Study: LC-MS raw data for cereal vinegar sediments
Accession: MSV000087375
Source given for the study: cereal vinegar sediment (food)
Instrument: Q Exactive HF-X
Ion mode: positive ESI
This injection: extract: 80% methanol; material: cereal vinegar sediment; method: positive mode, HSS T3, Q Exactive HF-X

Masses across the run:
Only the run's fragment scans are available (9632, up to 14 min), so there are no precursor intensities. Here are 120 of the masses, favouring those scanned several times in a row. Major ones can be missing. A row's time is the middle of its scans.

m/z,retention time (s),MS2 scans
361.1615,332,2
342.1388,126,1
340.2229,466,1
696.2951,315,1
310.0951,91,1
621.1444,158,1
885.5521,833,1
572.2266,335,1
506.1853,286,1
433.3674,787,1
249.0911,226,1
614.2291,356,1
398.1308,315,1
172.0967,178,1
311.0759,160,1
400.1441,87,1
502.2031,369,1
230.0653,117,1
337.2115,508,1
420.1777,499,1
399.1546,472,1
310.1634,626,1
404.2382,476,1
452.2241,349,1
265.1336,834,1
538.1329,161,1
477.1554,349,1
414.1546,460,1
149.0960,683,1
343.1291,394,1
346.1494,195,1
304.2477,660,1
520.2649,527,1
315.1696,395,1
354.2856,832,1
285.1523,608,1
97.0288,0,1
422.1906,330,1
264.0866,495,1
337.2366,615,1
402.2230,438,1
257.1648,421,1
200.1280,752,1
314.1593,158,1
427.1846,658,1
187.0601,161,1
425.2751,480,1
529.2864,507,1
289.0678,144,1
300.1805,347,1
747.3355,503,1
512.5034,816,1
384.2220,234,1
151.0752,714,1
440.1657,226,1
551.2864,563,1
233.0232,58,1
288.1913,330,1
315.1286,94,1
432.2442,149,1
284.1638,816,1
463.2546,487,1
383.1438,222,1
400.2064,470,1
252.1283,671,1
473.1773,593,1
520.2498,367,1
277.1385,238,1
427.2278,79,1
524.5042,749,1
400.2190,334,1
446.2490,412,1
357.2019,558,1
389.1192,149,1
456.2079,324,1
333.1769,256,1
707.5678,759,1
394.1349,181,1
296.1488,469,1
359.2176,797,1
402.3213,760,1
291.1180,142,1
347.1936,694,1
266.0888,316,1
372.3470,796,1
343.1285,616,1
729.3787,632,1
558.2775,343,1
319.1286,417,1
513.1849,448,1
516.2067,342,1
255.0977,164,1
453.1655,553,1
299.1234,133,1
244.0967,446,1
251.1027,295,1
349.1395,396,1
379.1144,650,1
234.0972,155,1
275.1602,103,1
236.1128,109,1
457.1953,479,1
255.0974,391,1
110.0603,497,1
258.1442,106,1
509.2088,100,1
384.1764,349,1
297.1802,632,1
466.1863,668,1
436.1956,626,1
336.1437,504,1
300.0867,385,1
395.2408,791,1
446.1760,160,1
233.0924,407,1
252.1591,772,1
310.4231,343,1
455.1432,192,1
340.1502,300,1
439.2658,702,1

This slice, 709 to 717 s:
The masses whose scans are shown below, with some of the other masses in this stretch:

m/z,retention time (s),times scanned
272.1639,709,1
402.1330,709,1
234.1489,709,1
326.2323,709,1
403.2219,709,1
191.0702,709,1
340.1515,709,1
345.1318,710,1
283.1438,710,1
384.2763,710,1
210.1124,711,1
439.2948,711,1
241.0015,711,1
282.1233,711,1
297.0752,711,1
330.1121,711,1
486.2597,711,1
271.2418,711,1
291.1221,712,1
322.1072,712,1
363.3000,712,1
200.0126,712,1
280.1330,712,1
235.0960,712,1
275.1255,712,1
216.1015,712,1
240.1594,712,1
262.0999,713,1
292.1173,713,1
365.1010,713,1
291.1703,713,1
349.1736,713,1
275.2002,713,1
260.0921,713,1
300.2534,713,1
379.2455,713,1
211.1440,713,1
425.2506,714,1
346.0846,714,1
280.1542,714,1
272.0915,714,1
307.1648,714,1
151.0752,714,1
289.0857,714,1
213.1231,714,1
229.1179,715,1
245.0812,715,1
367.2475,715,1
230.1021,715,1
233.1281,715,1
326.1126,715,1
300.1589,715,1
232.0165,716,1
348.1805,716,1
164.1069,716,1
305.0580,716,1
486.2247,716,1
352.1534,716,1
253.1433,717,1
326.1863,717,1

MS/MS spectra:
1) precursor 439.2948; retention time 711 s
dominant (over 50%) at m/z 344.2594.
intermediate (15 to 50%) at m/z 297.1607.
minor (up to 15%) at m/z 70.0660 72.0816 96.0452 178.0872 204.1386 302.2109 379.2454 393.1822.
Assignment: Tentative formulas, best first: C27H39N2O3+ 0.62. The first would be C27H38N2O3 as [M+H]+. Under C27H39N2O3+: fragment formulas: 344.2594 C22H34NO2+, 297.1607 C18H21N2O2+, 204.1386 C13H18NO+, 178.0872 C10H12NO2+, 96.0452 C5H6NO+, 72.0816 C4H10N+, 70.0660 C4H8N+. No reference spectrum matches.

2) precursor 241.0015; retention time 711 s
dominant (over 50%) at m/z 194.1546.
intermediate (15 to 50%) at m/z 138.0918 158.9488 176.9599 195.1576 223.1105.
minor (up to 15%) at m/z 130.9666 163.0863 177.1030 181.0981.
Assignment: No confident formula. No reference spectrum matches.

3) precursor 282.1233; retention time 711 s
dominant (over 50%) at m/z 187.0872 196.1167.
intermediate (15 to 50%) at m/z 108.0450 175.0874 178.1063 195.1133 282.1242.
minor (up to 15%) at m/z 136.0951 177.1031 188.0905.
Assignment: Ion formula probably C16H16N3O2+.
Peak assignments:
  282.1242 C16H16N3O2+ precursor
  187.0872 C11H11N2O+
  177.1031 C10H13N2O+
  175.0874 C10H11N2O+
  108.0450 C6H6NO+

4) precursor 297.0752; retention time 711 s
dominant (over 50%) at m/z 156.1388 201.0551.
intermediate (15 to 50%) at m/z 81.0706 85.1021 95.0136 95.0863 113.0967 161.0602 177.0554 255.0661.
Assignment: Mass differences fit C2H2O to 255.0661. By mass alone: 113.0967 C7H13O+, 95.0863 C7H11+, 95.0136 C5H3O2+, 85.1021 C6H13+, 81.0706 C6H9+. No confident formula. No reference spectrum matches.

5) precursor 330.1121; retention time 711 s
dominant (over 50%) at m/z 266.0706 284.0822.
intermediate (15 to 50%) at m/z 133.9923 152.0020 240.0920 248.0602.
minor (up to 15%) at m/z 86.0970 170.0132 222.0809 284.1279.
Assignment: By mass alone: 86.0970 C5H12N+. No confident formula. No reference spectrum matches.

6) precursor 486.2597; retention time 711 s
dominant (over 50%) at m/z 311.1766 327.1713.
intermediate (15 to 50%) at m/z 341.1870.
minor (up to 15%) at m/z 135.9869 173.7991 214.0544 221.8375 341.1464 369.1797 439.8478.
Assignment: Tentative formulas, best first: C26H36N3O6+ 0.42. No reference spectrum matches.

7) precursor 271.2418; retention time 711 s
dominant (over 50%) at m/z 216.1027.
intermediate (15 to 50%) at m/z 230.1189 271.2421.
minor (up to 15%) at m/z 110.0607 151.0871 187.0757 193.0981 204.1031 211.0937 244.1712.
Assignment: Ion formula C20H31+; adduct and structure open. This ion alone may not settle the call. Much of the strong signal is not assigned to this ion.

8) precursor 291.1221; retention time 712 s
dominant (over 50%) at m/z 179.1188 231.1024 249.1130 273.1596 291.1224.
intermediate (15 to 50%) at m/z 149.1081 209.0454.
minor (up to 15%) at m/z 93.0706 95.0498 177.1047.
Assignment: Mass differences fit C2H2O to 249.1130, C2H4O2 to 231.1024. By mass alone: 149.1081 C9H13N2+, 95.0498 C6H7O+, 93.0706 C7H9+. No confident formula. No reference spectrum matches.

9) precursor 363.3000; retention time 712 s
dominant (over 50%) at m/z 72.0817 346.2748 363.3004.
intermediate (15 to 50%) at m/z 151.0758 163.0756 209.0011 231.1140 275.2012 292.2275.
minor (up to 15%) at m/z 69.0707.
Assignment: Likely formula C22H38N2O2 ([M+H]+, ion C22H39N2O2+).
Peak assignments:
  363.3004 C22H39N2O2+ precursor
  346.2748 C22H36NO2+
  292.2275 C18H30NO2+
  275.2012 C18H27O2+
  163.0756 C10H11O2+
  151.0758 C9H11O2+
  72.0817 C4H10N+
  69.0707 C5H9+

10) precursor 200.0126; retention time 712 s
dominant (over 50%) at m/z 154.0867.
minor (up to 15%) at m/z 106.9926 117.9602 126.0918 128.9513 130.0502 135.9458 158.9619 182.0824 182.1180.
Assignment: No confident formula. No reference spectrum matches.

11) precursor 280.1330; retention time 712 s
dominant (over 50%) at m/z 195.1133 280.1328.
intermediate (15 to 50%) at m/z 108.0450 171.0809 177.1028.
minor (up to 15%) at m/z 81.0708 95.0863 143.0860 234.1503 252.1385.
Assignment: Ion formula probably C18H18NO2+. May be an in-source fragment.

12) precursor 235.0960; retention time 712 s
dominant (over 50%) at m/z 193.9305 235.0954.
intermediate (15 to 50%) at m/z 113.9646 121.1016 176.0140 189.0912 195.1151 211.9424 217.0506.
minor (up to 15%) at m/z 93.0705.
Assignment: Mass differences fit CH2O2 to 189.0912. By mass alone: 121.1016 C9H13+, 93.0705 C7H9+. No confident formula. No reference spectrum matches.

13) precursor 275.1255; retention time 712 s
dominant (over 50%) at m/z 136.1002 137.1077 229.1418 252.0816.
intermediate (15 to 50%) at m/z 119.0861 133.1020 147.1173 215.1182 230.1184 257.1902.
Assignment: By mass alone: 147.1173 C11H15+, 137.1077 C8H13N2+, 133.1020 C10H13+, 119.0861 C9H11+. No confident formula. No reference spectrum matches.

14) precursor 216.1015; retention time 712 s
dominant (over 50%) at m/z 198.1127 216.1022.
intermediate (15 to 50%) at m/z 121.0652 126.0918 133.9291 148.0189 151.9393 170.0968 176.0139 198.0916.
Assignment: Reads as metal adduct ion.

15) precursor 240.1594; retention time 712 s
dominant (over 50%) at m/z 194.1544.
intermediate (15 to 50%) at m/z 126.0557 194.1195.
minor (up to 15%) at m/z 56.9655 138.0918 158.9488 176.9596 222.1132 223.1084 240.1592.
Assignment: Likely formula C13H21NO3 ([M+H]+, ion C13H22NO3+).
Peak assignments:
  240.1592 C13H22NO3+ precursor
  194.1544 C12H20NO+
  138.0918 C8H12NO+
  126.0557 C6H8NO2+

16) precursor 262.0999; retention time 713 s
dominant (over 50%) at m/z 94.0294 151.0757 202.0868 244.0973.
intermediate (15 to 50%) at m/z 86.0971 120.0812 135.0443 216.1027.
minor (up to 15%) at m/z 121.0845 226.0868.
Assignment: By mass alone: 120.0812 C8H10N+, 94.0294 C5H4NO+. Possible markers: 120.0812 (phenylalanine immonium). No confident formula. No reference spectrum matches.

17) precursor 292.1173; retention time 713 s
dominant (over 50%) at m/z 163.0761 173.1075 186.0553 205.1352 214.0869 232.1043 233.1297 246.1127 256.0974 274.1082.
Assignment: Ion formula probably C15H18NO5+.
Peak assignments:
  274.1082 C15H16NO4+
  256.0974 C15H14NO3+
  246.1127 C14H16NO3+
  214.0869 C13H12NO2+
  186.0553 C11H8NO2+
  163.0761 C10H11O2+

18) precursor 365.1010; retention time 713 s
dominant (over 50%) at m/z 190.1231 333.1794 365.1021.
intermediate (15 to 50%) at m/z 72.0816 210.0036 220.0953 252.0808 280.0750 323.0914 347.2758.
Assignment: Mass differences fit C2H2O to 323.0914. By mass alone: 72.0816 C4H10N+. No confident formula. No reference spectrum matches.

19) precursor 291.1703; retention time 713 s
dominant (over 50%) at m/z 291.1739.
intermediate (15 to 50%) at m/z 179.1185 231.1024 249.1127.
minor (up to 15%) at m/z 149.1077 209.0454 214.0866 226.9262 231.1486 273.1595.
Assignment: By mass alone: 149.1077 C9H13N2+. No confident formula. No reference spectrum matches.

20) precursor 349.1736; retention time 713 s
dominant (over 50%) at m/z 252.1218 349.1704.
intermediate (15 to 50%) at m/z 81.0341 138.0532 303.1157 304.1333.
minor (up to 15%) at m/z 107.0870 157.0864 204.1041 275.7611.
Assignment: Ion formula probably C16H26N2NaO5+. This ion alone may not settle the call.
Peak assignments:
  252.1218 C11H19NNaO4+
  157.0864 C8H13O3+
  138.0532 C5H9NNaO2+
  107.0870 C8H11+
  81.0341 C5H5O+

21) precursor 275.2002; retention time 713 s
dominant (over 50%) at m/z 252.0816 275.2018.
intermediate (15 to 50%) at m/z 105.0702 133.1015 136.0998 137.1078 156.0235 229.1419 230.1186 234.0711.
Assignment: By mass alone: 133.1015 C10H13+, 105.0702 C8H9+. No confident formula. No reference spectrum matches.

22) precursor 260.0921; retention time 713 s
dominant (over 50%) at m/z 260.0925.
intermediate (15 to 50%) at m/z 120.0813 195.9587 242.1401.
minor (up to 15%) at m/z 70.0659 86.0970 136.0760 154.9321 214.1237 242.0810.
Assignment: Likely formula C14H13NO4 ([M+H]+, ion C14H14NO4+).

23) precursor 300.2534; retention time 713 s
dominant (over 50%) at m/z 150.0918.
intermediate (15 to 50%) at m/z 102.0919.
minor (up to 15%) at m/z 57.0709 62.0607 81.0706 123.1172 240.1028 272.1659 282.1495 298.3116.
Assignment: Ion formula probably C17H34NO3+.
Peak assignments:
  150.0918 C9H12NO+
  123.1172 C9H15+
  102.0919 C5H12NO+
  81.0706 C6H9+
  62.0607 C2H8NO+
  57.0709 C4H9+

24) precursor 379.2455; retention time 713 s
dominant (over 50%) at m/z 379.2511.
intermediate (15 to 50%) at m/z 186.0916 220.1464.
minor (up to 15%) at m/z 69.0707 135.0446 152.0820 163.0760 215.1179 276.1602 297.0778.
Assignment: By mass alone: 152.0820 C7H10N3O+, 69.0707 C5H9+. No confident formula. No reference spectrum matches.

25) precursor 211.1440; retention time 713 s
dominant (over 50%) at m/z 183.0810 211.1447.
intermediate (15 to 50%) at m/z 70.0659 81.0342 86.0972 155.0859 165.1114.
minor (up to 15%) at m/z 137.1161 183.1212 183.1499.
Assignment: Likely formula C11H18N2O2 ([M+H]+, ion C11H19N2O2+).

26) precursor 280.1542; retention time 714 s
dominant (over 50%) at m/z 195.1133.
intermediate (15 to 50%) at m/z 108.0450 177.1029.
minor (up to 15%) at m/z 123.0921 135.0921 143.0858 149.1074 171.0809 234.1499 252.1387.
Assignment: Ion formula probably C15H22NO4+. This ion alone may not settle the call. Much of the strong signal is not assigned to this ion.

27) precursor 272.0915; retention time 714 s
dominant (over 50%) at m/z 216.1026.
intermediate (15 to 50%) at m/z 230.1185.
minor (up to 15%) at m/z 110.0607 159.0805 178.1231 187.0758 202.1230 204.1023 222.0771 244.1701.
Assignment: Tentative formulas, best first: C15H14NO4+ 0.72. The first would be C15H13NO4 as [M+H]+. Under C15H14NO4+: fragments: 222.0771 C11H12NO4+, 216.1026 C13H14NO2+, 187.0758 C12H11O2+, 159.0805 C11H11O+, 110.0607 C6H8NO+. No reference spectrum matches.

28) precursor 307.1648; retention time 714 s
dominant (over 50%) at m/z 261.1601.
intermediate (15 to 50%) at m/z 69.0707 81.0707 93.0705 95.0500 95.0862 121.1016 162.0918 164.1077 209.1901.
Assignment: Likely formula C16H22N2O4 ([M+H]+, ion C16H23N2O4+).
Peak assignments:
  261.1601 C15H21N2O2+
  164.1077 C10H14NO+
  162.0918 C10H12NO+
  121.1016 C9H13+
  95.0862 C7H11+
  95.0500 C6H7O+
  93.0705 C7H9+
  81.0707 C6H9+
  69.0707 C5H9+

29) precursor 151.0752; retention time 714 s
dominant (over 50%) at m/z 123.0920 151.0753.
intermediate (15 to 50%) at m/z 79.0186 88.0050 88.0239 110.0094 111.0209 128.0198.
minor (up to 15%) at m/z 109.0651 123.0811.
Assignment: Likely formula C9H10O2 ([M+H]+, ion C9H11O2+).

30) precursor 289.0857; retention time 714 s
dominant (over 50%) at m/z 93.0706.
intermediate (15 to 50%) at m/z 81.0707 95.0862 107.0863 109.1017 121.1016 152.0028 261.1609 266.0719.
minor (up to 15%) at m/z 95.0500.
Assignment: By mass alone: 121.1016 C9H13+, 109.1017 C8H13+, 107.0863 C8H11+, 95.0862 C7H11+, 95.0500 C6H7O+, 93.0706 C7H9+, 81.0707 C6H9+. Tentative formulas, best first: C19H13O3+ 0.72. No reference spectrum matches.

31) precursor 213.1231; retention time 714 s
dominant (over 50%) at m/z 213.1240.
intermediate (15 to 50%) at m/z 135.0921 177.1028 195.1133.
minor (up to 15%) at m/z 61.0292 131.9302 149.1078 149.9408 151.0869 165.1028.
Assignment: Likely formula C10H16N2O3 ([M+H]+, ion C10H17N2O3+). Likely class: Diazines.
Candidates for C10H16N2O3 [M+H]+, with the chance of each:
  0.08 Cc1cnc(C)c(CC(O)C(O)CO)n1 (in silico)
  0.07 4-(5,6-dimethylpyrazin-2-yl)butane-1,2,3-triol, Cc1ncc(CC(O)C(O)CO)nc1C
  0.04 Cc1cnc(CC(O)C(O)CO)c(C)n1 (in silico)
  0.81 something else
Peak assignments:
  213.1240 C10H17N2O3+ precursor
  195.1133 C10H15N2O2+
  177.1028 C10H13N2O+
  165.1028 C9H13N2O+
  151.0869 C8H11N2O+
  149.1078 C9H13N2+
  135.0921 C8H11N2+
  61.0292 C2H5O2+

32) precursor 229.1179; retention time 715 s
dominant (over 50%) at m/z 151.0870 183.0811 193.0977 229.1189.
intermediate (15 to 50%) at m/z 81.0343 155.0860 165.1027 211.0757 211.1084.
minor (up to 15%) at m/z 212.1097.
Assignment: Likely formula C10H16N2O4 ([M+H]+, ion C10H17N2O4+).
Peak assignments:
  229.1189 C10H17N2O4+ precursor
  211.1084 C10H15N2O3+
  193.0977 C10H13N2O2+
  165.1027 C9H13N2O+
  151.0870 C8H11N2O+
  81.0343 C5H5O+

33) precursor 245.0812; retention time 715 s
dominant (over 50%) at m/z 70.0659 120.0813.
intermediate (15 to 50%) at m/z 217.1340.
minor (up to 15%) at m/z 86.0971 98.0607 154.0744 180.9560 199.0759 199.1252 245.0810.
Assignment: By mass alone: 98.0607 C5H8NO+, 70.0659 C4H8N+. Possible markers: 70.0659 (proline immonium). No confident formula. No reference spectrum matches.

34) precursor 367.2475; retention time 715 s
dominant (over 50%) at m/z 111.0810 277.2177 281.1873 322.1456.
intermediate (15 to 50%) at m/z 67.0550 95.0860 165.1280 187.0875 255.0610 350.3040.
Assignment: Ion formula probably C21H35O5+.
Peak assignments:
  277.2177 C18H29O2+
  165.1280 C11H17O+
  111.0810 C7H11O+
  95.0860 C7H11+
  67.0550 C5H7+

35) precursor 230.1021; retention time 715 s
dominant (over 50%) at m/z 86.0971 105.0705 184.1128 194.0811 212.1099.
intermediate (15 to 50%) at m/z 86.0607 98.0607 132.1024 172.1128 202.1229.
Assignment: Ion formula probably C10H16NO5+. The call may need more than this one scan.

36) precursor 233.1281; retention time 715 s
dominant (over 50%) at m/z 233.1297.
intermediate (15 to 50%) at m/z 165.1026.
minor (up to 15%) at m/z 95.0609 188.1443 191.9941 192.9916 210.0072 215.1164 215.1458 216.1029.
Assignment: Likely formula C13H16N2O2 ([M+H]+, ion C13H17N2O2+).

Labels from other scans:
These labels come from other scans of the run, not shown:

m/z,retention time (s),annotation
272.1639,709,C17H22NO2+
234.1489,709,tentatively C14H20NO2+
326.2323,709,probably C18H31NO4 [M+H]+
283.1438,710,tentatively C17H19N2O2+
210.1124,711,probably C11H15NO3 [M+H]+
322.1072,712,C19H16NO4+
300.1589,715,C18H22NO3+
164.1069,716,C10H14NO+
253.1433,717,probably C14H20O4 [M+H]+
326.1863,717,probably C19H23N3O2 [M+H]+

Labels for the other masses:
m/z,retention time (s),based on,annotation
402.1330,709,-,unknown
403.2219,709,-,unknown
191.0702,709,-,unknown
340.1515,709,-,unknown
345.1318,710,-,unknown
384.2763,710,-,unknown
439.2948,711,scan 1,unknown
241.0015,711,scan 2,unknown
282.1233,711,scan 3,tentatively C16H16N3O2+
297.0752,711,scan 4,unknown
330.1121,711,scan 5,unknown
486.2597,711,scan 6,unknown
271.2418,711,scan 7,probably C20H31+ (the spectrum may be mixed)
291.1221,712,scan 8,unknown
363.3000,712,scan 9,probably C22H38N2O2 [M+H]+
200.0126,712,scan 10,unknown
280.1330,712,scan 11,tentatively C18H18NO2+
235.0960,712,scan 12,unknown
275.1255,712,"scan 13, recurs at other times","unknown (perhaps background, or a peak's tail)"
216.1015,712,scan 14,probably a metal adduct ion
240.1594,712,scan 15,probably C13H21NO3 [M+H]+
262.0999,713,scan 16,unknown
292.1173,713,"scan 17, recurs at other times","tentatively C15H18NO5+ (perhaps background, or a peak's tail)"
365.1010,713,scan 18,unknown
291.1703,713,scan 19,unknown
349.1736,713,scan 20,tentatively C16H26N2NaO5+
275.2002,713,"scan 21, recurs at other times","unknown (perhaps background, or a peak's tail)"
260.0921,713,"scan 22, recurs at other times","probably C14H13NO4 [M+H]+ (perhaps background, or a peak's tail)"
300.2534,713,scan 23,tentatively C17H34NO3+
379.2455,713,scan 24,unknown
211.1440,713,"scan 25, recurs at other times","probably C11H18N2O2 [M+H]+ (perhaps background, or a peak's tail)"
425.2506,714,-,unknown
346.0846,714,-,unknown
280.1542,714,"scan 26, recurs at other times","tentatively C15H22NO4+ (the spectrum may be mixed) (perhaps background, or a peak's tail)"
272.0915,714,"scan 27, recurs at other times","unknown (perhaps background, or a peak's tail)"
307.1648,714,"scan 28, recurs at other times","probably C16H22N2O4 [M+H]+ (perhaps background, or a peak's tail)"
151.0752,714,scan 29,probably C9H10O2 [M+H]+
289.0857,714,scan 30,unknown
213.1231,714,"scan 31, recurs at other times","probably C10H16N2O3 [M+H]+ (perhaps background, or a peak's tail)"
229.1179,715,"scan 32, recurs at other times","probably C10H16N2O4 [M+H]+ (perhaps background, or a peak's tail)"
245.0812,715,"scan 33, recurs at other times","unknown (perhaps background, or a peak's tail)"
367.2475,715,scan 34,tentatively C21H35O5+
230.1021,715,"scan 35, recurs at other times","tentatively C10H16NO5+ (perhaps background, or a peak's tail)"
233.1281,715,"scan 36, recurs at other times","probably C13H16N2O2 [M+H]+ (perhaps background, or a peak's tail)"
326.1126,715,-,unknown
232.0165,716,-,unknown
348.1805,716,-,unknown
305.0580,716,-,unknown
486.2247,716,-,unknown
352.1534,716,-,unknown